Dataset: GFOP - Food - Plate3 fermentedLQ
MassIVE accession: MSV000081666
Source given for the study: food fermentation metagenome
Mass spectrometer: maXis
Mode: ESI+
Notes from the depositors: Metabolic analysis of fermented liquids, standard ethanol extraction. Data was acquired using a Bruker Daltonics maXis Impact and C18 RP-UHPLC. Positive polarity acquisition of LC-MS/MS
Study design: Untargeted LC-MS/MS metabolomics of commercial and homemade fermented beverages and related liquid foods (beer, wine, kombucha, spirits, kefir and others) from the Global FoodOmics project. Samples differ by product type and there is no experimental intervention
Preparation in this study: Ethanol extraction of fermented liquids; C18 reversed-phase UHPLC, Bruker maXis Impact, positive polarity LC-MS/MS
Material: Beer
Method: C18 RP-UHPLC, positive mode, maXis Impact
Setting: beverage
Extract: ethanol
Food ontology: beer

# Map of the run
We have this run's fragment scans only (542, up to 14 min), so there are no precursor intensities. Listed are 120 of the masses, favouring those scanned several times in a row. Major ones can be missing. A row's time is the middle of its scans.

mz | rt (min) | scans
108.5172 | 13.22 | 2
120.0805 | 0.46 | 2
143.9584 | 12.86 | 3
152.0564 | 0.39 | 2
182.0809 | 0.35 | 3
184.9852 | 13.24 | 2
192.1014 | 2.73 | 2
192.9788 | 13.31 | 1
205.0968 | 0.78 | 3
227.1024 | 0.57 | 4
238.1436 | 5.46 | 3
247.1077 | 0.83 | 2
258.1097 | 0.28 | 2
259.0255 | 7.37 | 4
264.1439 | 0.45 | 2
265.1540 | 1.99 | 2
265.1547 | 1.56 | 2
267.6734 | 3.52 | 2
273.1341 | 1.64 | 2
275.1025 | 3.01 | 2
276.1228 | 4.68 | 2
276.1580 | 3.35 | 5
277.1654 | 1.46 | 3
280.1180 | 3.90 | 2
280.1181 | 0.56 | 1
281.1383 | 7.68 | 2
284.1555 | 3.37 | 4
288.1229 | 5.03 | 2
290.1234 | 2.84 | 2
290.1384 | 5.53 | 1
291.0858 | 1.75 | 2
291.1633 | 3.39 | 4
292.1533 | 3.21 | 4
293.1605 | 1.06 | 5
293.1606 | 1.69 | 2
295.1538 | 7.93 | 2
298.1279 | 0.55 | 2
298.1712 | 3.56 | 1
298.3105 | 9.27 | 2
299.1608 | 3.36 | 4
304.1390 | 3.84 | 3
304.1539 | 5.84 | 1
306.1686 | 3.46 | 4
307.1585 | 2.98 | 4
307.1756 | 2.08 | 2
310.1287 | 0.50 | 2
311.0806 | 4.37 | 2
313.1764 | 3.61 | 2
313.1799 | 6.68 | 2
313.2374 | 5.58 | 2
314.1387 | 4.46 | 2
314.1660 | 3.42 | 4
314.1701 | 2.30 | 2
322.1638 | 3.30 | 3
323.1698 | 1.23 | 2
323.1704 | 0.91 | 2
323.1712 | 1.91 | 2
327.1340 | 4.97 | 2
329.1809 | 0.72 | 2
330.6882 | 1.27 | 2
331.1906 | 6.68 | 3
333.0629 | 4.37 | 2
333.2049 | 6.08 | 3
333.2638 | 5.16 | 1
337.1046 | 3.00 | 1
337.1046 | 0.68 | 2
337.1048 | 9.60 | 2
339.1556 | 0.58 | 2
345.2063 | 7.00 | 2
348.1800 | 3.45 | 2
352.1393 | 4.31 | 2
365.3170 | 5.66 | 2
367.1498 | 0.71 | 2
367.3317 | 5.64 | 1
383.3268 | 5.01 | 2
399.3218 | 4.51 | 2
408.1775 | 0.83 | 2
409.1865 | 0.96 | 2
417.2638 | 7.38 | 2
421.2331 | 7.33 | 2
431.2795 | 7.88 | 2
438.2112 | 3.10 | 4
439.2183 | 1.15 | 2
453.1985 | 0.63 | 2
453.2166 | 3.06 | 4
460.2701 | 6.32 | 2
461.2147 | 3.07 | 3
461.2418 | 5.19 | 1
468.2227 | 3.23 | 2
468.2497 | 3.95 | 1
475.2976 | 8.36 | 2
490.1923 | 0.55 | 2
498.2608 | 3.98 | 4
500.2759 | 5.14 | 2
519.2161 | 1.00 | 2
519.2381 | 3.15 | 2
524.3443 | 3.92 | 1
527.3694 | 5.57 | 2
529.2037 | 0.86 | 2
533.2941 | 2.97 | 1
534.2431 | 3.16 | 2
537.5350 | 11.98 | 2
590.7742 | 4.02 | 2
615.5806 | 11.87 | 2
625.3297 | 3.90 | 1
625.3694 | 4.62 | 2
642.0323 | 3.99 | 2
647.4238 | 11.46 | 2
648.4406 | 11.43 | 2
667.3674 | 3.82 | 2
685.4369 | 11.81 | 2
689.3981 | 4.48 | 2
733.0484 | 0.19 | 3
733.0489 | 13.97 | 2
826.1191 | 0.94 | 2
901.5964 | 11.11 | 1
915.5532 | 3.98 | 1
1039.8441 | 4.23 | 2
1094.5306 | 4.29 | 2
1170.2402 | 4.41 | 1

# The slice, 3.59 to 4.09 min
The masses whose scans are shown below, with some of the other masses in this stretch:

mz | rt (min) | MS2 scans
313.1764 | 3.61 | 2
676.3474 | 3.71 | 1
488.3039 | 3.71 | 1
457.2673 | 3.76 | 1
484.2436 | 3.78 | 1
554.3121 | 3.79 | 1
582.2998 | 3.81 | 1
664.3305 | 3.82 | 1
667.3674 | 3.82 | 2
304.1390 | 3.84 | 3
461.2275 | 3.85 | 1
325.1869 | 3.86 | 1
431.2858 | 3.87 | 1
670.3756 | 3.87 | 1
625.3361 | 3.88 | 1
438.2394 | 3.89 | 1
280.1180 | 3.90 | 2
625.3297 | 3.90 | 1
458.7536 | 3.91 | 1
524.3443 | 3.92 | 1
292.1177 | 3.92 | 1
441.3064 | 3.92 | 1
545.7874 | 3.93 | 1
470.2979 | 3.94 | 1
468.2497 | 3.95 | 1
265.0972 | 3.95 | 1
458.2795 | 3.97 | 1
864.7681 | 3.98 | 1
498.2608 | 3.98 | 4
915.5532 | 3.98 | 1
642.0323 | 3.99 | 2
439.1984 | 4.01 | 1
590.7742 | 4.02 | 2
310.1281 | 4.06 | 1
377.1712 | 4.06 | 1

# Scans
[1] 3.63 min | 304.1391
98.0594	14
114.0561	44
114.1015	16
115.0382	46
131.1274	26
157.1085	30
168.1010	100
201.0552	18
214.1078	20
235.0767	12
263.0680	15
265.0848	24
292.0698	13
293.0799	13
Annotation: Small ions: 115.0382 C5H7O3+, 114.1015 C5H12N3+.

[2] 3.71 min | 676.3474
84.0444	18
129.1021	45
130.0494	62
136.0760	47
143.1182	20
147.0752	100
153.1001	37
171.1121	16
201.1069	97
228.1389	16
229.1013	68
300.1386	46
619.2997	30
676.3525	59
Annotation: Small ions: 143.1182 C7H15N2O+, 136.0760 C8H10NO+, 130.0494 C5H8NO3+, 129.1021 C6H13N2O+, 84.0444 C4H6NO+. Possible markers: 136.0760 (tyrosine immonium), 84.0444 (glutamate or glutamine fragment).

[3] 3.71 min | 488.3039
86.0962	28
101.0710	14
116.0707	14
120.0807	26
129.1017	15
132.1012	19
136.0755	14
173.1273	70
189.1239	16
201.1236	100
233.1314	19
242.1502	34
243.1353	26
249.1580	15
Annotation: Small ions: 136.0755 C8H10NO+, 129.1017 C6H13N2O+, 120.0807 C8H10N+, 116.0707 C5H10NO2+, 101.0710 C4H9N2O+, 86.0962 C5H12N+. Possible markers: 120.0807 (phenylalanine immonium), 86.0962 (leucine or isoleucine immonium).

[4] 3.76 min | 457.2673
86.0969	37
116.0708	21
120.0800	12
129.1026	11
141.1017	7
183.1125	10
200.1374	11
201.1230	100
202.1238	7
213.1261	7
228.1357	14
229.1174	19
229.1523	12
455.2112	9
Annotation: Small ions: 141.1017 C7H13N2O+, 129.1026 C6H13N2O+, 120.0800 C8H10N+, 116.0708 C5H10NO2+, 86.0969 C5H12N+. Possible markers: 86.0969 (leucine or isoleucine immonium).

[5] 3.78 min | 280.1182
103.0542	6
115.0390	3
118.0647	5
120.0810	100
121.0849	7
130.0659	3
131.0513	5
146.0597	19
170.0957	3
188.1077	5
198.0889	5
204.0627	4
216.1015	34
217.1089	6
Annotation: Ranked ion formulas (unconfirmed): C14H18NO5+, score 0.84. Top candidate: [M+H]+ of C14H17NO5. Under C14H18NO5+: peaks explained: 216.1015 C13H14NO2+, 146.0597 C9H8NO+, 120.0810 C8H10N+, 118.0647 C8H8N+, 103.0542 C8H7+. Mass differences fit CH2O2 + H2O to 216.1015.

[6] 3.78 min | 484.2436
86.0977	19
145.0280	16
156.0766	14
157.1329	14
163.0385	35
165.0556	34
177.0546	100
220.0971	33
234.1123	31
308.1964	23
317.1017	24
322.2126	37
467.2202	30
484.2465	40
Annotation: No annotation.

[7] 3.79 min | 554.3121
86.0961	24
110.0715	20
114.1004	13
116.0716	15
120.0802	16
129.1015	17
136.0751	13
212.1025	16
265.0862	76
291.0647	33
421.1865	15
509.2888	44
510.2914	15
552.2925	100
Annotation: Mass differences fit CH3NO to 509.2888. Small ions: 120.0802 C8H10N+, 86.0961 C5H12N+. Possible markers: 120.0802 (phenylalanine immonium), 86.0961 (leucine or isoleucine immonium).

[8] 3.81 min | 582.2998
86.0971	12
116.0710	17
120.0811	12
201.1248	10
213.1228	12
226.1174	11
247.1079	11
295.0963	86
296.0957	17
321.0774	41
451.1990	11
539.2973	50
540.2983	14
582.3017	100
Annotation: Small ions: 120.0811 C8H10N+, 116.0710 C5H10NO2+.

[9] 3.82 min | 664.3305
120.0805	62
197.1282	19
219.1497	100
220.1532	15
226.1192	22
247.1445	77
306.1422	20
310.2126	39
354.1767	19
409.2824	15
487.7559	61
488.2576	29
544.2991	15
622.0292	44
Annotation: Tentative composition C30H46N7O10+.
Annotated peaks:
- m/z 354.1767 C15H24N5O5+
- m/z 310.2126 C16H28N3O3+
- m/z 247.1445 C14H19N2O2+
- m/z 226.1192 C12H18O4+•
- m/z 219.1497 C13H19N2O+
- m/z 197.1282 C10H17N2O2+
- m/z 120.0805 C8H10N+

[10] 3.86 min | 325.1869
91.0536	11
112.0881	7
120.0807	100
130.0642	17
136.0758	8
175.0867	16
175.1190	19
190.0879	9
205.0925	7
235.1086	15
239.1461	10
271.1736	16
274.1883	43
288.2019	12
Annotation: Small ions: 136.0758 C8H10NO+, 130.0642 C9H8N+, 120.0807 C8H10N+, 91.0536 C7H7+. Possible markers: 130.0642 (indole methylene), 120.0807 (phenylalanine immonium).

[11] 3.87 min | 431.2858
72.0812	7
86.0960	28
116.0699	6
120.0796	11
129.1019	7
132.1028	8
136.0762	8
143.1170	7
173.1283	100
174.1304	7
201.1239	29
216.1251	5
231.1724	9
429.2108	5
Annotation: C20H39N4O6+; most likely C20H38N4O6 as [M+H]+. No structure assigned.
Annotated peaks:
- m/z 173.1283 C8H17N2O2+
- m/z 143.1170 C7H15N2O+
- m/z 136.0762 C8H10NO+
- m/z 129.1019 C6H13N2O+
- m/z 120.0796 C8H10N+
- m/z 116.0699 C5H10NO2+
- m/z 86.0960 C5H12N+
- m/z 72.0812 C4H10N+

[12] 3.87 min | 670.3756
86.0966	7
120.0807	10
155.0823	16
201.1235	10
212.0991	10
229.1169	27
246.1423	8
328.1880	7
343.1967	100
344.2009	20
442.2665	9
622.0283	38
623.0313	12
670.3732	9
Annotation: Small ions: 120.0807 C8H10N+, 86.0966 C5H12N+.

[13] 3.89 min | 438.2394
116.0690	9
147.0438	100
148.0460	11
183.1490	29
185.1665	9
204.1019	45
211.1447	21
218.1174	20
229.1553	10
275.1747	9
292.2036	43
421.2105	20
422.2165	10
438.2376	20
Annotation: [M+H]+ of C25H31N3O4, probably Dicoumaroyl Spermidine, O=C(C=Cc1ccc(O)cc1)NCCCCNCCCNC(=O)C=Cc1ccc(O)cc1.
Ranked candidates for C25H31N3O4 [M+H]+:
- 73% Dicoumaroyl Spermidine, O=C(C=Cc1ccc(O)cc1)NCCCCNCCCNC(=O)C=Cc1ccc(O)cc1
- 7% O=C1CC(c2ccc(O)cc2)NCCCN(C(=O)C=Cc2ccc(O)cc2)CCCCN1
- 20% other
Annotated peaks:
- m/z 438.2376 C25H32N3O4+ (precursor)
- m/z 421.2105 C25H29N2O4+ (NH3 lost)
- m/z 292.2036 C18H28O3+•
- m/z 275.1747 C16H23N2O2+
- m/z 218.1174 C13H16NO2+ (*CCCCNC(=O)C=Cc1ccc(O)cc1)
- m/z 204.1019 C12H14NO2+ (*CCCNC(=O)C=Cc1ccc(O)cc1)
- m/z 183.1490 C10H19N2O+
- m/z 147.0438 C9H7O2+ coumaroyl acylium

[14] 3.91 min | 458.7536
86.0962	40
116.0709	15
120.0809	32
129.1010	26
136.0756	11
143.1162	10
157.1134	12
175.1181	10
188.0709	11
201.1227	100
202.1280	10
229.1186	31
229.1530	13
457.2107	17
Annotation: Small ions: 136.0756 C8H10NO+, 120.0809 C8H10N+, 116.0709 C5H10NO2+, 86.0962 C5H12N+. Possible markers: 120.0809 (phenylalanine immonium), 86.0962 (leucine or isoleucine immonium).

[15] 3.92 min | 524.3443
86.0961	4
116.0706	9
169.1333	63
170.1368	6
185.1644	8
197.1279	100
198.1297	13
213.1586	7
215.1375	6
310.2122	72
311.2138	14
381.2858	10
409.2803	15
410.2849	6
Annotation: C26H46N5O6+; most likely C26H45N5O6 as [M+H]+. No structure assigned. Likely class: Polypeptides.
Ranked candidates for C26H45N5O6 [M+H]+:
- 45% CC(C)CC(NC(=O)C(N)C(C)C)C(=O)N1CCCC1C(=O)NC(C(=O)N1CCCC1C(=O)O)C(C)C
- 5% CCC(C)C(NC(=O)C(N)C(C)C)C(=O)N1CCCC1C(=O)NC(C(=O)N1CCCC1C(=O)O)C(C)C (in silico)
- 50% other
Annotated peaks:
- m/z 409.2803 C21H37N4O4+
- m/z 381.2858 C20H37N4O3+
- m/z 310.2122 C16H28N3O3+
- m/z 213.1586 C11H21N2O2+
- m/z 197.1279 C10H17N2O2+
- m/z 185.1644 C10H21N2O+
- m/z 169.1333 C9H17N2O+
- m/z 116.0706 C5H10NO2+
- m/z 86.0961 C5H12N+

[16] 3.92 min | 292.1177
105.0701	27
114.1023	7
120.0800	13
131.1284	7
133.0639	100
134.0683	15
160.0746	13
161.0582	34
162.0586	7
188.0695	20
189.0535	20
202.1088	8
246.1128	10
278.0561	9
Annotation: Tentative composition C15H18NO5+.
Annotated peaks:
- m/z 246.1128 C14H16NO3+ (CH2O2 lost)
- m/z 189.0535 C11H9O3+
- m/z 188.0695 C11H10NO2+
- m/z 160.0746 C10H10NO+
- m/z 133.0639 C9H9O+
- m/z 120.0800 C8H10N+
- m/z 105.0701 C8H9+

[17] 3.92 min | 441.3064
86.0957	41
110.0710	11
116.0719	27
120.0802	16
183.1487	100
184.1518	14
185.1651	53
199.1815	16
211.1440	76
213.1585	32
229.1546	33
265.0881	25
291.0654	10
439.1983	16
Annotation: Ranked ion formulas (unconfirmed): C22H41N4O5+, score 0.15. Small ions: 120.0802 C8H10N+, 110.0710 C5H8N3+, 86.0957 C5H12N+. Possible markers: 120.0802 (phenylalanine immonium), 86.0957 (leucine or isoleucine immonium).

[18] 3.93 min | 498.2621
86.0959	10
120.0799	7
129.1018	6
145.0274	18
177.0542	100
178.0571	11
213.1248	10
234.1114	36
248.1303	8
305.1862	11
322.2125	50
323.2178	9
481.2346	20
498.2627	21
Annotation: Composition C27H36N3O6+; not identified further.
Annotated peaks:
- m/z 498.2627 C27H36N3O6+ (precursor)
- m/z 322.2125 C17H28N3O3+
- m/z 305.1862 C17H25N2O3+
- m/z 234.1114 C13H16NO3+
- m/z 177.0542 C10H9O3+
- m/z 145.0274 C9H5O2+
- m/z 129.1018 C6H13N2O+
- m/z 120.0799 C8H10N+
- m/z 86.0959 C5H12N+

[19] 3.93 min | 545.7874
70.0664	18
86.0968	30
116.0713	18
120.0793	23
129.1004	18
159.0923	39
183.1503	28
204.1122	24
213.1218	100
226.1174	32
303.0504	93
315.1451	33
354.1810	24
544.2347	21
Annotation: Small ions: 86.0968 C5H12N+. Possible markers: 86.0968 (leucine or isoleucine immonium).

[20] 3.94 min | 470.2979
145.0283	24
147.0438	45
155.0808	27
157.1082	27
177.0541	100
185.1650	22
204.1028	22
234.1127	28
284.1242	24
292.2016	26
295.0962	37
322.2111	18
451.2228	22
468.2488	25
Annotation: Small ions: 157.1082 C6H13N4O+.

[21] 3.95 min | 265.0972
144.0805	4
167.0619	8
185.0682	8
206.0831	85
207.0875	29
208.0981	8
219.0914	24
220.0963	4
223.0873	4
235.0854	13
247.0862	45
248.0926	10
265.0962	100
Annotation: [M+H]+ of C16H12N2O2, probably Perlolyrine, OCc1ccc(-c2nccc3c2[nH]c2ccccc23)o1.
Ranked candidates for C16H12N2O2 [M+H]+:
- 74% Perlolyrine, OCc1ccc(-c2nccc3c2[nH]c2ccccc23)o1
- 26% other
Annotated peaks:
- m/z 265.0962 C16H13N2O2+ (precursor)
- m/z 248.0926 C16H12N2O+•
- m/z 247.0862 C16H11N2O+ (H2O lost)
- m/z 235.0854 C15H11N2O+ (CH2O lost)
- m/z 219.0914 C15H11N2+ (CH2O2 lost)
- m/z 206.0831 C14H10N2+•
- m/z 144.0805 C10H10N+

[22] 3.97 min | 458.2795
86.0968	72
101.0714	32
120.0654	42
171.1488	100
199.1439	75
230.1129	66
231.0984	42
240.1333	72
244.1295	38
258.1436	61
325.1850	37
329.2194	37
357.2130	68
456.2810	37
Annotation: Small ions: 171.1488 C9H19N2O+, 120.0654 C4H10NO3+, 101.0714 C4H9N2O+, 86.0968 C5H12N+. Possible markers: 86.0968 (leucine or isoleucine immonium).

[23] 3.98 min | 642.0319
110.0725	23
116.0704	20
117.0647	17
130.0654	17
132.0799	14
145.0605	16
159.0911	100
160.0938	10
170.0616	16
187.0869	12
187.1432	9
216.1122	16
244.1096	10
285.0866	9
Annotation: Small ions: 159.0911 C10H11N2+, 145.0605 C5H9N2O3+, 132.0799 C9H10N+, 130.0654 C9H8N+, 116.0704 C5H10NO2+. Possible markers: 159.0911 (tryptophan immonium), 130.0654 (indole methylene).

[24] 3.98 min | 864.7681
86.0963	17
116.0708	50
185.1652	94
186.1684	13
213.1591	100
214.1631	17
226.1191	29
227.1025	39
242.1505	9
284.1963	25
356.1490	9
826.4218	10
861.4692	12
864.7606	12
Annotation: Small ions: 116.0708 C5H10NO2+, 86.0963 C5H12N+. Possible markers: 86.0963 (leucine or isoleucine immonium).

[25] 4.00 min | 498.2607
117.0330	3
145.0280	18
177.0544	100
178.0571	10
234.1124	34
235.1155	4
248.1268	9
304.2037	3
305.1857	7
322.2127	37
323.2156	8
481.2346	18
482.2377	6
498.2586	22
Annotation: Composition C27H36N3O6+; not identified further.
Annotated peaks:
- m/z 498.2586 C27H36N3O6+ (precursor)
- m/z 322.2127 C17H28N3O3+
- m/z 305.1857 C17H25N2O3+
- m/z 248.1268 C14H18NO3+
- m/z 234.1124 C13H16NO3+
- m/z 177.0544 C10H9O3+
- m/z 145.0280 C9H5O2+

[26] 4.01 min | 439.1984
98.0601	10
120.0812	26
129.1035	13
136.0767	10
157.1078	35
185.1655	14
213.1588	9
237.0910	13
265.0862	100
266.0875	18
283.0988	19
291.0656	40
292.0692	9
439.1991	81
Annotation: [M+H]+ of C23H26N4O5; a weak lead is NC(N)=NCCCCNC(=O)C1c2cc(C=CC(=O)O)ccc2OC1c1ccc(O)cc1 or something close to it.
Ranked candidates for C23H26N4O5 [M+H]+:
- 38% NC(N)=NCCCCNC(=O)C1c2cc(C=CC(=O)O)ccc2OC1c1ccc(O)cc1
- 7% NC(N)=NCCCCNC(=O)C=Cc1ccc2c(c1)C(C(=O)O)C(c1ccc(O)cc1)O2
- 3% N=C(N)NCCCCNC(=O)C1C(=Cc2ccc(O)cc2)C(=O)OC1c1ccc(O)cc1 (in silico)
- 52% other
Annotated peaks:
- m/z 439.1991 C23H27N4O5+ (precursor)
- m/z 291.0656 C18H11O4+
- m/z 283.0988 C20H13NO+•
- m/z 265.0862 C17H13O3+
- m/z 237.0910 C16H13O2+
- m/z 213.1588 C11H21N2O2+
- m/z 157.1078 C6H13N4O+
- m/z 120.0812 C8H10N+
- m/z 98.0601 C5H8NO+

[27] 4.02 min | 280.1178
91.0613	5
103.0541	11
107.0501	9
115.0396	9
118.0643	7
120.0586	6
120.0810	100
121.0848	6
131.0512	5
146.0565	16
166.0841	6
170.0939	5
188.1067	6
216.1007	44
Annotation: C14H18NO5+; most likely C14H17NO5 as [M+H]+. No structure assigned. Likely class: Carboxylic acids and derivatives.
Annotated peaks:
- m/z 216.1007 C13H14NO2+ (CH2O2 + H2O lost)
- m/z 188.1067 C12H14NO+ (C2H4O4 lost)
- m/z 120.0810 C8H10N+
- m/z 118.0643 C8H8N+
- m/z 115.0396 C5H7O3+
- m/z 103.0541 C8H7+

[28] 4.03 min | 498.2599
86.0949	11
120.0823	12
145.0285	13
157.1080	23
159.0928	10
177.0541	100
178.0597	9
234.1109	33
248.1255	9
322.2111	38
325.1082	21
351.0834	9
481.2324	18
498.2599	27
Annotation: C27H36N3O6+; most likely C27H35N3O6 as [M+H]+. No structure assigned. Likely class: Cinnamic acids and derivatives.
Ranked candidates for C27H35N3O6 [M+H]+:
- 24% COc1cc(C=CC(=O)NCCCCN(CCCN)C(=O)C=Cc2ccc(O)c(OC)c2)ccc1O
- 11% Di-feruloyl-spermidine, COc1cc(C=CC(=O)NCCCCNCCCNC(=O)C=Cc2ccc(O)c(OC)c2)ccc1O
- 10% COc1cc(C=CC(=O)NCCCN(CCCCN)C(=O)C=Cc2ccc(O)c(OC)c2)ccc1O
- 55% other
Annotated peaks:
- m/z 498.2599 C27H36N3O6+ (precursor)
- m/z 481.2324 C27H33N2O6+ (NH3 lost)
- m/z 322.2111 C17H28N3O3+
- m/z 234.1109 C13H16NO3+
- m/z 177.0541 C10H9O3+
- m/z 145.0285 C9H5O2+

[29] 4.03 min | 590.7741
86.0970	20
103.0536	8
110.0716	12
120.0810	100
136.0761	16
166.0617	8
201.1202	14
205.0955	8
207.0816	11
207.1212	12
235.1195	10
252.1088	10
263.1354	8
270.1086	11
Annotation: Small ions: 120.0810 C8H10N+, 103.0536 C8H7+, 86.0970 C5H12N+. Possible markers: 120.0810 (phenylalanine immonium), 86.0970 (leucine or isoleucine immonium).

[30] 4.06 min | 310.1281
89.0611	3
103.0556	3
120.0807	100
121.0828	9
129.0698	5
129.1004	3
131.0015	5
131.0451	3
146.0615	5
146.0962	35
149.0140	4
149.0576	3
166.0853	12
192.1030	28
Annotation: C15H20NO6+; most likely C15H19NO6 as [M+H]+. No structure assigned. Likely class: Carboxylic acids and derivatives.
Annotated peaks:
- m/z 166.0853 C9H12NO2+
- m/z 146.0962 C10H12N+
- m/z 129.0698 C10H9+
- m/z 120.0807 C8H10N+

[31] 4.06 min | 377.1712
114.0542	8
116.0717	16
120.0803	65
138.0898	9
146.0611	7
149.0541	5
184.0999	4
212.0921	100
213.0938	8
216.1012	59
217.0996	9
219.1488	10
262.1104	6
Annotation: Tentative composition C19H25N2O6+.
Annotated peaks:
- m/z 219.1488 C13H19N2O+
- m/z 216.1012 C13H14NO2+
- m/z 212.0921 C10H14NO4+
- m/z 120.0803 C8H10N+
- m/z 114.0542 C5H8NO2+

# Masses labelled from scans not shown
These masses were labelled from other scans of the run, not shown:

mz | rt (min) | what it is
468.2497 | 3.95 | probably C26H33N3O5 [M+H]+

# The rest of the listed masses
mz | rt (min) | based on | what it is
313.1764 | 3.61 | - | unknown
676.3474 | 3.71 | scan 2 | unknown
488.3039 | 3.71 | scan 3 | unknown
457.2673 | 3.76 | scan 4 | unknown
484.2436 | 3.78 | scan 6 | unknown
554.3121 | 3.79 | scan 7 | unknown
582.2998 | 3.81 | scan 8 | unknown
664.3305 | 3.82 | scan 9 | tentatively C30H46N7O10+
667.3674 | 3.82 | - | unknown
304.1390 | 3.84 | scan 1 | unknown
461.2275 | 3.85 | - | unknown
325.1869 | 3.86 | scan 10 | unknown
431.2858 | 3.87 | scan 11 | probably C20H38N4O6 [M+H]+
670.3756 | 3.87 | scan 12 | unknown
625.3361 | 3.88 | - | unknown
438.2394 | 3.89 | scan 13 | likely Dicoumaroyl Spermidine, C25H31N3O4 [M+H]+
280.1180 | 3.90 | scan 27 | probably C14H17NO5 [M+H]+
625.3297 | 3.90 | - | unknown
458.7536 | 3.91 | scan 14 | unknown
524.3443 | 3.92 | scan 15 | probably C26H45N5O6 [M+H]+
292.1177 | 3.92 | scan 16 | tentatively C15H18NO5+
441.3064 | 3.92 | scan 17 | unknown
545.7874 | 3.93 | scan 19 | unknown
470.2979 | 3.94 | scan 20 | unknown
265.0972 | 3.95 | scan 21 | likely Perlolyrine, C16H12N2O2 [M+H]+
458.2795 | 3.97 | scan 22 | unknown
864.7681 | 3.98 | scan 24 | unknown
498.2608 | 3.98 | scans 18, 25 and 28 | probably C27H35N3O6 [M+H]+
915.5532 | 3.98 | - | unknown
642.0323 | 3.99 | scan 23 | unknown
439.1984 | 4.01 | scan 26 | tentatively NC(N)=NCCCCNC(=O)C1c2cc(C=CC(=O)O)ccc2OC1c1ccc(O)cc1 or an isomer, C23H26N4O5 [M+H]+
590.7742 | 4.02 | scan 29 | unknown
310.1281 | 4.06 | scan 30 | probably C15H19NO6 [M+H]+
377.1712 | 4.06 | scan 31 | tentatively C19H25N2O6+